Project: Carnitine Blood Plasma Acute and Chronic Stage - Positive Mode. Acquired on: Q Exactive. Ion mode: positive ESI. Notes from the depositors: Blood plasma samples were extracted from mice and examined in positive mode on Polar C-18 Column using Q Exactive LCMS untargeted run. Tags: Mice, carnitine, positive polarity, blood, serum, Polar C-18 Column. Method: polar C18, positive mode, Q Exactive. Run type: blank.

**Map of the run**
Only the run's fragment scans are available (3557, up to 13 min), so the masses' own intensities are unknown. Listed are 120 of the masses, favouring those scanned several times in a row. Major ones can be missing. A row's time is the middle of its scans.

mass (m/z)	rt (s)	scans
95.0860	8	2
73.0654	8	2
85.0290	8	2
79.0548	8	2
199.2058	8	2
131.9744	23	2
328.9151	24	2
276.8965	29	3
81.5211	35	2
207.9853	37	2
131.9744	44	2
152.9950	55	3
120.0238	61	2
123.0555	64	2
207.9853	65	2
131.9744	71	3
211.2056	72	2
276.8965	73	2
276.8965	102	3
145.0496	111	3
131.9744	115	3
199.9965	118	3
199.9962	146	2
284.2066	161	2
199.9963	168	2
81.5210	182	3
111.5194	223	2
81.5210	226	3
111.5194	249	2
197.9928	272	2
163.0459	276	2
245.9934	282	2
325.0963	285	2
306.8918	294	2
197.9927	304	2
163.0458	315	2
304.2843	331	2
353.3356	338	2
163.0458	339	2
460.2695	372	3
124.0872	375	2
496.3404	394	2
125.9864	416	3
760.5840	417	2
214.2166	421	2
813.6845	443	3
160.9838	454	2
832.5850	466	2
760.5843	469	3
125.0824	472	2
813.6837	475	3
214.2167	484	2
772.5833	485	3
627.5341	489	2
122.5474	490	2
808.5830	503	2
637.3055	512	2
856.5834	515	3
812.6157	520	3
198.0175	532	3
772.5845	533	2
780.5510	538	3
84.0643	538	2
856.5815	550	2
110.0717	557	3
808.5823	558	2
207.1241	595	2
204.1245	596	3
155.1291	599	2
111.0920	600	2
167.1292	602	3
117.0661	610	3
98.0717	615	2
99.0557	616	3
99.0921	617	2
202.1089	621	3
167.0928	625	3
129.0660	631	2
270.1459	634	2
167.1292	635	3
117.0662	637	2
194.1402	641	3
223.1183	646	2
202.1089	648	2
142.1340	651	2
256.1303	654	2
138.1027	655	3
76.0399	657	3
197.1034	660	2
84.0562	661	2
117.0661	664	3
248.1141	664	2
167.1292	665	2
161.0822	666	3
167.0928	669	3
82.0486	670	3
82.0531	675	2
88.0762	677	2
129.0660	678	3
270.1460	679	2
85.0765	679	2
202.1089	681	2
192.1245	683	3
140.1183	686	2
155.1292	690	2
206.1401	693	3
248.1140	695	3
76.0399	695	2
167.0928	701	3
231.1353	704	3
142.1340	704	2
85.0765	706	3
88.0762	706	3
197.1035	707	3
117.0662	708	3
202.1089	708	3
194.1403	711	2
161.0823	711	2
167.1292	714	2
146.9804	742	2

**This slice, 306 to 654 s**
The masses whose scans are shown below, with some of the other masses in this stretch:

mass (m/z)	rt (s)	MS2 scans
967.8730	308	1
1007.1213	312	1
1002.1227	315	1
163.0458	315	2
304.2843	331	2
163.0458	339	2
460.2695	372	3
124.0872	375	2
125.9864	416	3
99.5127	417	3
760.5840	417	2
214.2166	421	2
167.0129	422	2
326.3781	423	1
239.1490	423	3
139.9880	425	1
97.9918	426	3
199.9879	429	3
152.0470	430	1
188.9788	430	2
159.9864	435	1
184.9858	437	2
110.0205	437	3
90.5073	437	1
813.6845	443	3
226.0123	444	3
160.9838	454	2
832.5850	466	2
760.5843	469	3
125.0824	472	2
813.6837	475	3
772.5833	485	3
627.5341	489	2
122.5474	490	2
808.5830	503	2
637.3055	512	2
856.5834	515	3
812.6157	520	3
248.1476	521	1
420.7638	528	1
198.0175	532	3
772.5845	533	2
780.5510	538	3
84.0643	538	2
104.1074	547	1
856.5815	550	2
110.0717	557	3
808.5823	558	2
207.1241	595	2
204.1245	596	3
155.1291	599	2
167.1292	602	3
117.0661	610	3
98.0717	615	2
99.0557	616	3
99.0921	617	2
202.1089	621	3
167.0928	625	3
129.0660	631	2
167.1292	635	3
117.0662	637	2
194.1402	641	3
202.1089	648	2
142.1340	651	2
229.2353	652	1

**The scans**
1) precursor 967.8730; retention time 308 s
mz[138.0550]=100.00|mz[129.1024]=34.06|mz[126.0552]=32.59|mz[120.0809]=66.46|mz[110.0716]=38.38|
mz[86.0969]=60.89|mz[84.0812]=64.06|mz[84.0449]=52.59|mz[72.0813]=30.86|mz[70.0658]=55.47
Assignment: Small ions: 120.0809 C8H10N+, 110.0716 C5H8N3+, 86.0969 C5H12N+, 84.0812 C5H10N+, 84.0449 C4H6NO+, 72.0813 C4H10N+, 70.0658 C4H8N+. Commonly read as 120.0809 (phenylalanine immonium), 110.0716 (histidine immonium), 86.0969 (leucine or isoleucine immonium), though other structures fit. No confident formula. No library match.

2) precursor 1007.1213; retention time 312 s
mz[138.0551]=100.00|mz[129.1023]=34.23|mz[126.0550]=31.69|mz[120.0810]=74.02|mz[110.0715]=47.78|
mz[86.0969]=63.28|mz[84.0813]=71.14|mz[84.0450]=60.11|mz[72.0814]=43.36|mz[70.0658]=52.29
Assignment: Small ions: 120.0810 C8H10N+, 110.0715 C5H8N3+, 86.0969 C5H12N+, 84.0813 C5H10N+, 84.0450 C4H6NO+, 72.0814 C4H10N+, 70.0658 C4H8N+. Commonly read as 120.0810 (phenylalanine immonium), 110.0715 (histidine immonium), 86.0969 (leucine or isoleucine immonium), though other structures fit. No confident formula. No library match.

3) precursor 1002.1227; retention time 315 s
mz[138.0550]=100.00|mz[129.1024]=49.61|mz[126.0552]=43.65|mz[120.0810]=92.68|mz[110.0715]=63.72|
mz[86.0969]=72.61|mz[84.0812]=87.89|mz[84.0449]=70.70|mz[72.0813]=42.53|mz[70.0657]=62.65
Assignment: Small ions: 120.0810 C8H10N+, 110.0715 C5H8N3+, 86.0969 C5H12N+, 84.0812 C5H10N+, 84.0449 C4H6NO+, 72.0813 C4H10N+, 70.0657 C4H8N+. Commonly read as 120.0810 (phenylalanine immonium), 110.0715 (histidine immonium), 86.0969 (leucine or isoleucine immonium), though other structures fit. No confident formula. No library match.

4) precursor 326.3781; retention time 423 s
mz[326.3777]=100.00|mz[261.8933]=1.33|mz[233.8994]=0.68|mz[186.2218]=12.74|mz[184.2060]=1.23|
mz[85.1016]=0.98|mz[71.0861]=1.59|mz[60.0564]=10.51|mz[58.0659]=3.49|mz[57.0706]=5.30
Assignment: Tentatively Didecyl-dimethylammonium, CCCCCCCCCC[N+](C)(C)CCCCCCCCCC or a related isomer (C22H48N, [M]+). Class: Organonitrogen compounds.
Annotated peaks:
  m/z 326.3777 C22H48N+ (precursor)
  m/z 186.2218 C12H28N+
  m/z 184.2060 C12H26N+
  m/z 85.1016 C6H13+
  m/z 71.0861 C5H11+
  m/z 58.0659 C3H8N+
  m/z 57.0706 C4H9+

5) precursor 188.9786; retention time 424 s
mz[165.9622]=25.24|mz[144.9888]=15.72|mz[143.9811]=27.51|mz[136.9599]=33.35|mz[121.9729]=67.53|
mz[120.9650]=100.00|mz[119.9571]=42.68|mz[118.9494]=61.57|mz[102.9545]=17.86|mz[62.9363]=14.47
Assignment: Reads as inorganic or metal-containing ion.

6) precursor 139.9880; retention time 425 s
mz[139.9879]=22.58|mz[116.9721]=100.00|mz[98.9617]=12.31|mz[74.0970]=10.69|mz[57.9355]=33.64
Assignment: Reads as inorganic or metal-containing ion. A better scan would help confirm this.

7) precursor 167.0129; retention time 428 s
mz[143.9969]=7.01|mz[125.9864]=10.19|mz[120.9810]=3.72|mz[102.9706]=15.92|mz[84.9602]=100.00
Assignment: Reads as inorganic or metal-containing ion.

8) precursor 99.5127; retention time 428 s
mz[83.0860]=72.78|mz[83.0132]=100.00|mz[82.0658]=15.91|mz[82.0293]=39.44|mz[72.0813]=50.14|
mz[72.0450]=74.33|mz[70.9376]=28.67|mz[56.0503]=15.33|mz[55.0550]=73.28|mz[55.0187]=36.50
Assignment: No confident formula. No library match.

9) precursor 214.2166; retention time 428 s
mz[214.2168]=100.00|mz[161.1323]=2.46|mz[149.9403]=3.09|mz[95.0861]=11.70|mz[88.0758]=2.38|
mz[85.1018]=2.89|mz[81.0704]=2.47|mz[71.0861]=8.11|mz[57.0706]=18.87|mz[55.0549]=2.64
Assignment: Likely formula C13H27NO ([M+H]+, ion C13H28NO+).
Annotated peaks:
  m/z 214.2168 C13H28NO+ (precursor)
  m/z 95.0861 C7H11+
  m/z 88.0758 C4H10NO+
  m/z 85.1018 C6H13+
  m/z 81.0704 C6H9+
  m/z 71.0861 C5H11+
  m/z 57.0706 C4H9+
  m/z 55.0549 C4H7+
Structure candidates for C13H27NO [M+H]+, most likely first:
  N,N-dimethylundecanamide, CCCCCCCCCCC(=O)N(C)C 9%
  N-methyldodecanamide, CCCCCCCCCCCC(=O)NC 5%
  Tridecanamide, CCCCCCCCCCCCC(N)=O 4%
  N-ethylundecanamide, CCCCCCCCCCC(=O)NCC 3%
  not listed 79%

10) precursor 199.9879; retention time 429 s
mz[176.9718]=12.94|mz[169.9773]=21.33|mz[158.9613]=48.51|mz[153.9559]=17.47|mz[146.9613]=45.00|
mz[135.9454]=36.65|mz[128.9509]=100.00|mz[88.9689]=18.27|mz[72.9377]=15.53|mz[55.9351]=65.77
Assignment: Reads as inorganic or metal-containing ion.

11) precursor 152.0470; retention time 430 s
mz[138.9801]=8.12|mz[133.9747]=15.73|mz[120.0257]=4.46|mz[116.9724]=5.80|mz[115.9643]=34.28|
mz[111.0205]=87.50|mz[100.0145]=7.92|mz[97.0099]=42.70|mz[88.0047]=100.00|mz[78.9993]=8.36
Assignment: Tentative composition C6H11KNO+. This ion alone may not settle the call. Some main peaks are unassigned, so the spectrum may be mixed.

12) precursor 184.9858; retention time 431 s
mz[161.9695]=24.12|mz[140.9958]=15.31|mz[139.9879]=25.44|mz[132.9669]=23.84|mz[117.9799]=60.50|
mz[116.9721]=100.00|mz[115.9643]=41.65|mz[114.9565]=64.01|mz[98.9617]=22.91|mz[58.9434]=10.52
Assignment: Reads as inorganic or metal-containing ion.

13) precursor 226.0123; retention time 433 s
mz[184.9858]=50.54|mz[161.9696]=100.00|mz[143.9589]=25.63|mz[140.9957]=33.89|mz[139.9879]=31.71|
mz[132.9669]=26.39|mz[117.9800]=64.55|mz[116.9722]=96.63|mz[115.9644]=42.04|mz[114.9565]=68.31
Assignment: Reads as inorganic or metal-containing ion.

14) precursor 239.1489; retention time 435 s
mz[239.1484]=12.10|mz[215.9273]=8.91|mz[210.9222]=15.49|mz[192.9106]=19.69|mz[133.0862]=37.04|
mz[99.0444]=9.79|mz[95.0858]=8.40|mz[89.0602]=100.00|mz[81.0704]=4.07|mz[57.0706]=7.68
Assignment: Likely pentaethylene glycol, OCCOCCOCCOCCOCCO (C10H22O6, [M+H]+). Class: Organooxygen compounds.
Annotated peaks:
  m/z 239.1484 C10H23O6+ (precursor)
  m/z 133.0862 C6H13O3+ from *CCOCCOCCO
  m/z 99.0444 C5H7O2+
  m/z 95.0858 C7H11+
  m/z 89.0602 C4H9O2+ from *CCOCCO
  m/z 81.0704 C6H9+
  m/z 57.0706 C4H9+
Structure candidates for C10H22O6 [M+H]+, most likely first:
  pentaethylene glycol, OCCOCCOCCOCCOCCO 88%
  not listed 12%

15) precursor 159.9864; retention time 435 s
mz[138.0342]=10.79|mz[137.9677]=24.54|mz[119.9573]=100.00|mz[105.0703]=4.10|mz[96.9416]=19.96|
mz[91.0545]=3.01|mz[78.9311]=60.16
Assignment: Reads as inorganic or metal-containing ion.

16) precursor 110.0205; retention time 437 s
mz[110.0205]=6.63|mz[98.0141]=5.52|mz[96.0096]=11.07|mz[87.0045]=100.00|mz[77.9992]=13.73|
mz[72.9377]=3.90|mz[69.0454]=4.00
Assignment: Reads as inorganic or metal-containing ion. A better scan would help confirm this.

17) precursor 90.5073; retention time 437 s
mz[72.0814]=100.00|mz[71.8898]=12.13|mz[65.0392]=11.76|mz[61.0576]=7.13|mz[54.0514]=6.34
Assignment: No confident formula. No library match.

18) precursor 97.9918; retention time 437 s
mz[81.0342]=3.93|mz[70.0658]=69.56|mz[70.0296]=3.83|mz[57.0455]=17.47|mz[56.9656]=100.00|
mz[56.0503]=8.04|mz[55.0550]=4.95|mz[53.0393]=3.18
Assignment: No confident formula. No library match.

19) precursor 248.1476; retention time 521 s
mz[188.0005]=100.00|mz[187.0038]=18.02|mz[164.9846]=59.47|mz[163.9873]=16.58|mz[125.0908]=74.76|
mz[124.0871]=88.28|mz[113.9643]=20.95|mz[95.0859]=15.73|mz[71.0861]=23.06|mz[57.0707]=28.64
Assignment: Small ions: 124.0871 C6H10N3+, 95.0859 C7H11+, 71.0861 C5H11+, 57.0707 C4H9+. No confident formula. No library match.

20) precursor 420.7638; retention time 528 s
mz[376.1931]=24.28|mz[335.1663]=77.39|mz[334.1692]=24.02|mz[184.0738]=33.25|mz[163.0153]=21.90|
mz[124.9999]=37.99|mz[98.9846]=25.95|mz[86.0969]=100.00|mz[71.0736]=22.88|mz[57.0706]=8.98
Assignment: Small ions: 86.0969 C5H12N+, 57.0706 C4H9+. No confident formula. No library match.

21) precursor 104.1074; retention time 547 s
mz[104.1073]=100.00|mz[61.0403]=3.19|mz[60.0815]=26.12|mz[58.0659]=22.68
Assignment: Tentative composition C5H14NO+. Class: Organonitrogen compounds. May be an in-source fragment.
Annotated peaks:
  m/z 104.1073 C5H14NO+ (precursor)
  m/z 60.0815 C3H10N+ (loss of C2H4O)
  m/z 58.0659 C3H8N+ (loss of C2H6O)

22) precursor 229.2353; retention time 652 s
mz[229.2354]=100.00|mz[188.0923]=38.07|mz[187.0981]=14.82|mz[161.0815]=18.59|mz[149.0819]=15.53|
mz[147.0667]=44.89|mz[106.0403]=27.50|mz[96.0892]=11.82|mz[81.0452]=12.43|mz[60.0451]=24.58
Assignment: Tentative composition C14H30NO+. What was isolated is the M+1 isotope of that ion.

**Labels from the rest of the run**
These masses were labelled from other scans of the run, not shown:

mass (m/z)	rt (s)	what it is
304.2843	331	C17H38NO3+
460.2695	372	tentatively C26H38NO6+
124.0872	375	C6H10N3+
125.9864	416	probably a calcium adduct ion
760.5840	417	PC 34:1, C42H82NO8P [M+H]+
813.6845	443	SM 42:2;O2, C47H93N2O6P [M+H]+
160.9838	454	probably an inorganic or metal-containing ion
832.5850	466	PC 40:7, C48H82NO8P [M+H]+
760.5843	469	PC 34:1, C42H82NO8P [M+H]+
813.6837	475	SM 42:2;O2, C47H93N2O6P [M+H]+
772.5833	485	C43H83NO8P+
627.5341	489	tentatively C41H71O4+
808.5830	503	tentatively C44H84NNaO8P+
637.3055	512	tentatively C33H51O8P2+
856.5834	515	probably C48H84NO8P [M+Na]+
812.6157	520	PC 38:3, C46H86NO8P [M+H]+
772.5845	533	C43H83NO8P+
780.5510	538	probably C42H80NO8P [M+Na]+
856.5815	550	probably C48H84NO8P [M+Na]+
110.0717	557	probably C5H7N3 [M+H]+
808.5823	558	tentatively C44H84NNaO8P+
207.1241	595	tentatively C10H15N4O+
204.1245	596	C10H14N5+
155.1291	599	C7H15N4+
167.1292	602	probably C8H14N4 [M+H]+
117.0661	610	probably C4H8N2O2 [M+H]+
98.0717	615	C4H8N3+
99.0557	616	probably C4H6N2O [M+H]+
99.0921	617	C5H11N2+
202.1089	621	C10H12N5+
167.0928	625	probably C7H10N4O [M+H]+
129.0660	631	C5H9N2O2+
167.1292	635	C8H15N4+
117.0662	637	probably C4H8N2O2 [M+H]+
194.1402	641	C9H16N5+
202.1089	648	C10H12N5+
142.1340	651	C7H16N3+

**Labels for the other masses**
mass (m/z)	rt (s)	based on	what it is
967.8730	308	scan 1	no label
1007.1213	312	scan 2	no label
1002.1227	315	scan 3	no label
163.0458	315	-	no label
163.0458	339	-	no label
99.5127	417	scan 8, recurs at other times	no label (perhaps background, or a peak's tail)
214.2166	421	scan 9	probably C13H27NO [M+H]+
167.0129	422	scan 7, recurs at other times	probably an inorganic or metal-containing ion (perhaps background, or a peak's tail)
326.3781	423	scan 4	tentatively Didecyl-dimethylammonium or an isomer, C22H48N [M]+, usually a lab contaminant
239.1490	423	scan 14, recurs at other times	likely pentaethylene glycol, C10H22O6 [M+H]+, usually a lab contaminant (perhaps background, or a peak's tail)
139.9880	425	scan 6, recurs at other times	probably an inorganic or metal-containing ion (perhaps background, or a peak's tail)
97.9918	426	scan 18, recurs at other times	no label (perhaps background, or a peak's tail)
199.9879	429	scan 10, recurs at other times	probably an inorganic or metal-containing ion (perhaps background, or a peak's tail)
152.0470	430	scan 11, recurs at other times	tentatively C6H11KNO+ (the spectrum may be mixed) (perhaps background, or a peak's tail)
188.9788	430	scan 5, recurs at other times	probably an inorganic or metal-containing ion (perhaps background, or a peak's tail)
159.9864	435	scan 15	probably an inorganic or metal-containing ion
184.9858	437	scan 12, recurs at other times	probably an inorganic or metal-containing ion (perhaps background, or a peak's tail)
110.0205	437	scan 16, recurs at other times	probably an inorganic or metal-containing ion (perhaps background, or a peak's tail)
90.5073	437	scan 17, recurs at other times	no label (perhaps background, or a peak's tail)
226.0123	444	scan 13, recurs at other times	probably an inorganic or metal-containing ion (perhaps background, or a peak's tail)
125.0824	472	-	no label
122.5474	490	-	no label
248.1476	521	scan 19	no label
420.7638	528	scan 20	no label
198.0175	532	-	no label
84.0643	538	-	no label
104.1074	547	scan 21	tentatively C5H14NO+
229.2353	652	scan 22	perhaps an isotope peak of C14H30NO+